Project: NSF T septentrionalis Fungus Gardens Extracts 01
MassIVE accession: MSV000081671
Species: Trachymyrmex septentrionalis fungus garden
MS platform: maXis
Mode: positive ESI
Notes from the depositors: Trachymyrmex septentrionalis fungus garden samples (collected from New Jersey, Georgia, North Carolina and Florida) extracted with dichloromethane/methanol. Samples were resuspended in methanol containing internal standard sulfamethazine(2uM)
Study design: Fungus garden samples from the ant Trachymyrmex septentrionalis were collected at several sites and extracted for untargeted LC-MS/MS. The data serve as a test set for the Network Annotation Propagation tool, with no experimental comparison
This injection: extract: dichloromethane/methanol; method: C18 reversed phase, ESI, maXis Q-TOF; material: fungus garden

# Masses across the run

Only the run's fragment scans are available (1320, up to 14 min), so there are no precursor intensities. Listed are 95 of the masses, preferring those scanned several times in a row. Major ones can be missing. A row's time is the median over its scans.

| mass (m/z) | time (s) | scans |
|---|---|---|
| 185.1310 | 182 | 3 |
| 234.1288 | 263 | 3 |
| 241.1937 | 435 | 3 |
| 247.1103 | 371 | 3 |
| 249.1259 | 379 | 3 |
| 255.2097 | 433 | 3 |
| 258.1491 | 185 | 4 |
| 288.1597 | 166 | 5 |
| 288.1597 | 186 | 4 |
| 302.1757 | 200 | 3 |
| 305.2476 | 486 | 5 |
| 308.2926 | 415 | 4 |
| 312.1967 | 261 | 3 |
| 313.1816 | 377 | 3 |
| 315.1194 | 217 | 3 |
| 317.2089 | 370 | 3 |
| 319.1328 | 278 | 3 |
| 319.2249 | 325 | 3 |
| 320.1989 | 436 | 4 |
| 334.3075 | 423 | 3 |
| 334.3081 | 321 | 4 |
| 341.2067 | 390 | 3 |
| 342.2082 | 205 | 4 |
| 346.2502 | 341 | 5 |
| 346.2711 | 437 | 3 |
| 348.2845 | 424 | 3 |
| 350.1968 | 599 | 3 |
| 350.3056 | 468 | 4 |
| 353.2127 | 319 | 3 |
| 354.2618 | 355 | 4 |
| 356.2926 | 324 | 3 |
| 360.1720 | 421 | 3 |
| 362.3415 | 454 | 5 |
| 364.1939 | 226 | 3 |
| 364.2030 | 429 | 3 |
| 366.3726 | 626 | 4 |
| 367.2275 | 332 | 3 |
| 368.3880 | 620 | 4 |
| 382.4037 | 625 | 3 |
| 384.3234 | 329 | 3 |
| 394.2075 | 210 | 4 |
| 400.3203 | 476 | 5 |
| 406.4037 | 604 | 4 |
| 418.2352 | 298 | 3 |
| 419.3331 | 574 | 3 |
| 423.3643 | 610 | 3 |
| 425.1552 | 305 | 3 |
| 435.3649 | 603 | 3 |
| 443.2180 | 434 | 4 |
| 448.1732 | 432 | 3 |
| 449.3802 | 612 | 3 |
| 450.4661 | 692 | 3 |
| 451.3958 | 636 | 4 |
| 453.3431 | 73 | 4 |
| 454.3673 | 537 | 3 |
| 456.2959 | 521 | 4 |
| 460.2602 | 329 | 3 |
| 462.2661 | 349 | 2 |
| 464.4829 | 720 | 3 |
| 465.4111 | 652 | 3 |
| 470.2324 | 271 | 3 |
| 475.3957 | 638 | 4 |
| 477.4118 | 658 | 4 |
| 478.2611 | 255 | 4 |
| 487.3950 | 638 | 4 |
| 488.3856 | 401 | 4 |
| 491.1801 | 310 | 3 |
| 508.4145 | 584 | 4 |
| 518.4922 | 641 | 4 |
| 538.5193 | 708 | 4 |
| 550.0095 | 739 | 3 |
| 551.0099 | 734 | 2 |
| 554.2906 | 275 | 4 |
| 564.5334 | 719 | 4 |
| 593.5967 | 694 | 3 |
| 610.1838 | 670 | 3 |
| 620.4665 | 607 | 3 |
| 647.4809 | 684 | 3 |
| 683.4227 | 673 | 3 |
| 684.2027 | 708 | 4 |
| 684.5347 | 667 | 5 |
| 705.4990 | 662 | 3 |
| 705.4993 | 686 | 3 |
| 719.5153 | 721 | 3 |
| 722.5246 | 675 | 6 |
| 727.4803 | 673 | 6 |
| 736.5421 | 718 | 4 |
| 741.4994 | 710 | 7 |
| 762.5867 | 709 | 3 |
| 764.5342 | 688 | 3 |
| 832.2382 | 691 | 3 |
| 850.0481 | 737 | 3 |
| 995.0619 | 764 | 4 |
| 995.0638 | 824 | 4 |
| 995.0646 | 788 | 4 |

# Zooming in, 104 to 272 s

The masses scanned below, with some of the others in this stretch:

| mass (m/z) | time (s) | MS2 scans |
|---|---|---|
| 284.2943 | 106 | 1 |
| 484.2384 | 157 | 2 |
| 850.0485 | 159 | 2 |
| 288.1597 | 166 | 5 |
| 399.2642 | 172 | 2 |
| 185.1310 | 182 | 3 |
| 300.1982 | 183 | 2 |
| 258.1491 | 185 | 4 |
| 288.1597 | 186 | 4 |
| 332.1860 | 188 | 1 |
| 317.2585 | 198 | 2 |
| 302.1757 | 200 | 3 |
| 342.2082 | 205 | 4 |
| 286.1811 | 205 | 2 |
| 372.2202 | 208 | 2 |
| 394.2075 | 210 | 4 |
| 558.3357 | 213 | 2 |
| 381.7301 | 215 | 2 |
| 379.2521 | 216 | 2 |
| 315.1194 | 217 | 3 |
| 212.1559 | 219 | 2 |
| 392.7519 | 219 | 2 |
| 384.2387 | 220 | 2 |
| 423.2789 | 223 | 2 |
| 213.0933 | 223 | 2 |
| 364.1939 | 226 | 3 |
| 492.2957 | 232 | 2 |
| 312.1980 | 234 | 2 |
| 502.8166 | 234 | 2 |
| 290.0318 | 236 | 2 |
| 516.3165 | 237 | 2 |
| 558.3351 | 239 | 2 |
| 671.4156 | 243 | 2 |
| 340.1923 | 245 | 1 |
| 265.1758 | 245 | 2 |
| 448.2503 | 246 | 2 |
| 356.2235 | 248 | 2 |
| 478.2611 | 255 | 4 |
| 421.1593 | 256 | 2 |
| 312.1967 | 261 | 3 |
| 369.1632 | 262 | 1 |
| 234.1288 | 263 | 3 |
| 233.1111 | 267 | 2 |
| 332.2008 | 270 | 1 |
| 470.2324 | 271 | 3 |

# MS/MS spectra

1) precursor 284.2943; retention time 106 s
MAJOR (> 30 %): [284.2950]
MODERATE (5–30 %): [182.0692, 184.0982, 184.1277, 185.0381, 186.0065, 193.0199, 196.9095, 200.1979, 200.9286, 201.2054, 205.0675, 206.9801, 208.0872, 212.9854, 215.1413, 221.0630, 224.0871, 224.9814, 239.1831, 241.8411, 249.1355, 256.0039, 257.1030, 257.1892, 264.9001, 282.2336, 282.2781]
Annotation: Tentative composition C18H38NO+. Much of the strong signal is not assigned to this ion.

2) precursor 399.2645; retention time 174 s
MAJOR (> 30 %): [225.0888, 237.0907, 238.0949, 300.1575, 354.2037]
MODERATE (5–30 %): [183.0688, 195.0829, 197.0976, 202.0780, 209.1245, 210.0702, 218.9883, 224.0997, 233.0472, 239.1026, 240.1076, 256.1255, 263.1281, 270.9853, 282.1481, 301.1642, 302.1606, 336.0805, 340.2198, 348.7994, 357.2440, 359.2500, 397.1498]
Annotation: Tentative composition C24H35N2O3+. This scan alone may not settle the call.

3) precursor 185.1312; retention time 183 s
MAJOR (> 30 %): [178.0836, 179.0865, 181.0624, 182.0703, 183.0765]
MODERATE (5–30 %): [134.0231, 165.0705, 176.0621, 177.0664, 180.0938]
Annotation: Tentative composition C14H17+. Possibly formed in the source. Much of the strong signal is not assigned to this ion.

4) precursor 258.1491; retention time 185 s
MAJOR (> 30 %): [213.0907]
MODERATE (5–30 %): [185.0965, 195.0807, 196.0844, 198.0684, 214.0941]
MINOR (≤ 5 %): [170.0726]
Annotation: Ion formula C16H20NO2+; adduct and structure open.
Fragment ions: m/z 185.0965 C13H13O+ (C3H7NO lost) | m/z 195.0807 C14H11O+ | m/z 213.0907 C14H13O2+ (C2H7N lost)

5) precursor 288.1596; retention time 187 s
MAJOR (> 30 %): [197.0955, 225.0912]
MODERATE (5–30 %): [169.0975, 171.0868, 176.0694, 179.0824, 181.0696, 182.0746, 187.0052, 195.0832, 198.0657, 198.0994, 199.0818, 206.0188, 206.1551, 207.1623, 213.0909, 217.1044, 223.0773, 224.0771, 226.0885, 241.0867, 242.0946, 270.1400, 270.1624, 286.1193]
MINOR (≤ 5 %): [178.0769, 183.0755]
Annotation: Ion formula C17H22NO3+; adduct and structure open.
Fragment ions: m/z 197.0955 C14H13O+ (C3H9NO2 lost) | m/z 213.0909 C14H13O2+ (C3H9NO lost) | m/z 225.0912 C15H13O2+ | m/z 242.0946 C15H14O3+•

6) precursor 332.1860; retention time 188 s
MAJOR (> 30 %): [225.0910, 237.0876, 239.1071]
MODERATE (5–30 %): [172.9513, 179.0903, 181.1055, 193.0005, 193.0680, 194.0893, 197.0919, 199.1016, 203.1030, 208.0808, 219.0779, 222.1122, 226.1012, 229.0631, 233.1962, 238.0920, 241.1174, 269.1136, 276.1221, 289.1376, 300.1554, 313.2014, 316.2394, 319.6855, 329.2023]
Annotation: Tentative composition C19H26NO4+. Much of the strong signal is not assigned to this ion.

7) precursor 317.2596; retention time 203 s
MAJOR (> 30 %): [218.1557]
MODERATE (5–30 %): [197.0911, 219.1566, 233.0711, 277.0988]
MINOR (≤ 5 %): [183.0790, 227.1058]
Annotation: Tentative composition C20H33N2O+. This scan alone may not settle the call.

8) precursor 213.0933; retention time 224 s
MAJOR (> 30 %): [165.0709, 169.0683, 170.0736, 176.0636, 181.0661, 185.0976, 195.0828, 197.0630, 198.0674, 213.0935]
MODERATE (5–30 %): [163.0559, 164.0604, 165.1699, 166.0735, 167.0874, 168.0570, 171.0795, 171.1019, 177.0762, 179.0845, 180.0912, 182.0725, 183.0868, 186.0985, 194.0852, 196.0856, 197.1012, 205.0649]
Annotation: Losses from the precursor: H2O to 195.0828, CO to 185.0976, CH4O to 181.0661, CH2O2 to 167.0874. No formula scored well. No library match.

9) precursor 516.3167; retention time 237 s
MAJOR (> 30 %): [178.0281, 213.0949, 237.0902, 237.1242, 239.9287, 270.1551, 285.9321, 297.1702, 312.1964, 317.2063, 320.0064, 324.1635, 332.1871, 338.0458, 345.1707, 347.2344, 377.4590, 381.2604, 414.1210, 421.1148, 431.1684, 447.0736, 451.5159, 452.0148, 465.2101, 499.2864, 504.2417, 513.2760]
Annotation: No formula scored well. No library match.

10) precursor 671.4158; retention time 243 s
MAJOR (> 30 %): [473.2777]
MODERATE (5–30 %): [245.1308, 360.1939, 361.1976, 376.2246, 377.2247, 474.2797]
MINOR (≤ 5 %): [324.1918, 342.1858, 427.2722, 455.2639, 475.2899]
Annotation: Tentatively CC(C)CC(NC(=O)C(Cc1ccccc1)NC(=O)C1CCCN1C(=O)C1CCCN1C(=O)C(NC(=O)C(N)C(C)C)C(C)C)C(=O)O or a related isomer (C35H54N6O7, [M+H]+). Likely class: Polypeptides.
Fragment ions: m/z 475.2899 C25H39N4O5+

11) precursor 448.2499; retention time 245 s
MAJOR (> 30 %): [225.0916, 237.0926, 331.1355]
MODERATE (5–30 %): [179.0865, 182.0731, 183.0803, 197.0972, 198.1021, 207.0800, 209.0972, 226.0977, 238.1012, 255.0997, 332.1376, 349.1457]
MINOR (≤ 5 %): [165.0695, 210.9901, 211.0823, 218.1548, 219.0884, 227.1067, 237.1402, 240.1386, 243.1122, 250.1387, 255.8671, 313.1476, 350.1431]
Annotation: Tentative composition C28H34NO4+. This scan alone may not settle the call.

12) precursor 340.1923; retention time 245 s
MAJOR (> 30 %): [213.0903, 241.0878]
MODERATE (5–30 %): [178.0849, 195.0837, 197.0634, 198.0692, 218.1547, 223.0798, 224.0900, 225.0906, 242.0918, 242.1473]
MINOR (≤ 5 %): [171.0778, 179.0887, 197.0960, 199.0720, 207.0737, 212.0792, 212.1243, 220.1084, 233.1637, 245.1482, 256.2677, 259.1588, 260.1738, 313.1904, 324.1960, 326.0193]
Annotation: Tentative composition C21H26NO3+. This scan alone may not settle the call.

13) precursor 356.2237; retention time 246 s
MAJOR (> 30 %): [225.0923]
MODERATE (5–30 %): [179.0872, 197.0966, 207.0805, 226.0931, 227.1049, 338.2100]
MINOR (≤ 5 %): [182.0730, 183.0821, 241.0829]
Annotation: Tentative composition C22H30NO3+. This scan alone may not settle the call.

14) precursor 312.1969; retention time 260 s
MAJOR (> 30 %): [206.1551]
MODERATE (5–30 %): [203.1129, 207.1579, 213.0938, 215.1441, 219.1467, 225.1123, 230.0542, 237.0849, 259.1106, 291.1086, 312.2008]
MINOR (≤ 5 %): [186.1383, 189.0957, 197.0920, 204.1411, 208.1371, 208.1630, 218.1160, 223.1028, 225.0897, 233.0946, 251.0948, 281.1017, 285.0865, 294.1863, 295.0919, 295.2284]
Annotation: Tentative composition C17H27FNO3+.
Fragment ions: m/z 206.1551 C10H21FNO2+ | m/z 215.1441 C12H20FO2+ (C5H7NO lost)

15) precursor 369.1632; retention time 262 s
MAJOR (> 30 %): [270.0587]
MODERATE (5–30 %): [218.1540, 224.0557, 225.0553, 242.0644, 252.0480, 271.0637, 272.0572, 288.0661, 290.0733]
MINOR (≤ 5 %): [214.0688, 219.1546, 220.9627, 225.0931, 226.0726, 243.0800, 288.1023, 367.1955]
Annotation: Tentative composition C21H25N2O2S+.
Fragment ions: m/z 218.1540 C14H20NO+ | m/z 225.0931 C12H17O2S+ | m/z 252.0480 C15H10NOS+ | m/z 270.0587 C15H12NO2S+ (C6H13N lost)

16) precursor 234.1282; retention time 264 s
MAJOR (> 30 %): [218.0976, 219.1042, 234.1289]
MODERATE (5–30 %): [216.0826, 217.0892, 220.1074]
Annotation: Tentative composition C17H16N+. This spectrum alone may not be enough to confirm it.

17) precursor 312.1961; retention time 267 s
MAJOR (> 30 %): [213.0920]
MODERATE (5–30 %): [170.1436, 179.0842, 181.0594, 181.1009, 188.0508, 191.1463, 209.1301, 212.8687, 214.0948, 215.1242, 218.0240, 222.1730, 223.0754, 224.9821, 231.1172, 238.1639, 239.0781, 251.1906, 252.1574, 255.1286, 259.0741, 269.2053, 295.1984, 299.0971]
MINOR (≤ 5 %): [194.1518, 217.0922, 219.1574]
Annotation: Tentative composition C20H26NO2+. This scan alone may not settle the call.

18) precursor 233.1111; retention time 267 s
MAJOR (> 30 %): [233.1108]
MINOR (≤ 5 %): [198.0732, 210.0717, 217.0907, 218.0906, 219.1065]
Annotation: Losses from the precursor: H2O + NH3 to 198.0732. Formula candidates: C13H17N2S+ 0.25. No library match.

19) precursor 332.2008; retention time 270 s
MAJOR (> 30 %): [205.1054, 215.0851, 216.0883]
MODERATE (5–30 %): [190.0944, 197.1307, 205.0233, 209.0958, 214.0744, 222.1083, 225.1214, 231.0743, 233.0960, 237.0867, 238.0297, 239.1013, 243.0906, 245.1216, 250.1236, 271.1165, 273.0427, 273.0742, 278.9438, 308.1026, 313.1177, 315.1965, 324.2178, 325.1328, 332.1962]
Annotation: Tentative composition C23H26NO+.

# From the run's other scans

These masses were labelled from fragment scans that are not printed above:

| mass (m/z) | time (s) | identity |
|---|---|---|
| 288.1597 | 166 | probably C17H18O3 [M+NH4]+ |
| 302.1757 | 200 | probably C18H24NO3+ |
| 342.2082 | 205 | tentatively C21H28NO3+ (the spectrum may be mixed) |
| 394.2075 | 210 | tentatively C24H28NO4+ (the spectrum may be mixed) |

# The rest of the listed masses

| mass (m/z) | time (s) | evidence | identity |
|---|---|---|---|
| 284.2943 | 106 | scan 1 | tentatively C18H38NO+ (the spectrum may be mixed) |
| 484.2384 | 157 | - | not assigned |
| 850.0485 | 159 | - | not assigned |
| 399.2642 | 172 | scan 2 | tentatively C24H35N2O3+ |
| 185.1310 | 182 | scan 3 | tentatively C14H17+ (the spectrum may be mixed) |
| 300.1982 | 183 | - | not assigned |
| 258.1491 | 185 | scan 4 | C16H20NO2+ |
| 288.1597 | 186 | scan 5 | C17H22NO3+ |
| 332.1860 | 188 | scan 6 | tentatively C19H26NO4+ (the spectrum may be mixed) |
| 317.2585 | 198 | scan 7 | tentatively C20H33N2O+ |
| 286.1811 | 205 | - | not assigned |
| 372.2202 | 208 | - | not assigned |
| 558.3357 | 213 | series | likely a PEG-type polymer or detergent, in a series 44.026 Da apart in neutral mass |
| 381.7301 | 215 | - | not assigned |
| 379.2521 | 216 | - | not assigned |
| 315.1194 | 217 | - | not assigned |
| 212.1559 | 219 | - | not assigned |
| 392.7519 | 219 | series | likely a PEG-type polymer or detergent, in a series 44.026 Da apart in neutral mass |
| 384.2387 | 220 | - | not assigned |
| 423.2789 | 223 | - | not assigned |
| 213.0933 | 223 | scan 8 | not assigned |
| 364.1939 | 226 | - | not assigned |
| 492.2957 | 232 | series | likely a PEG-type polymer or detergent, in a series 44.026 Da apart in neutral mass |
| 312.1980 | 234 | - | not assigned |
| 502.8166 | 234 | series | likely a PEG-type polymer or detergent, in a series 44.026 Da apart in neutral mass |
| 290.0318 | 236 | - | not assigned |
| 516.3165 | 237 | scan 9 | not assigned |
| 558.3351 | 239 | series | likely a PEG-type polymer or detergent, in a series 44.026 Da apart in neutral mass |
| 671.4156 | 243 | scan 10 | tentatively CC(C)CC(NC(=O)C(Cc1ccccc1)NC(=O)C1CCCN1C(=O)C1CCCN1C(=O)C(NC(=O)C(N)C(C)C)C(C)C)C(=O)O or an isomer, C35H54N6O7 [M+H]+ |
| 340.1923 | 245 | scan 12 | tentatively C21H26NO3+ |
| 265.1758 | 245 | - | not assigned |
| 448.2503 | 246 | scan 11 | tentatively C28H34NO4+ |
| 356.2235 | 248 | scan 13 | tentatively C22H30NO3+ |
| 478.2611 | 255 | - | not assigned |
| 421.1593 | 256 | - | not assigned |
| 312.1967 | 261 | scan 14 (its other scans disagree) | tentatively C17H27FNO3+ |
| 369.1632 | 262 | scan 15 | tentatively C21H25N2O2S+ |
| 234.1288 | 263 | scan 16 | tentatively C17H16N+ |
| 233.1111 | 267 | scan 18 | not assigned |
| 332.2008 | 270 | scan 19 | tentatively C23H26NO+ |
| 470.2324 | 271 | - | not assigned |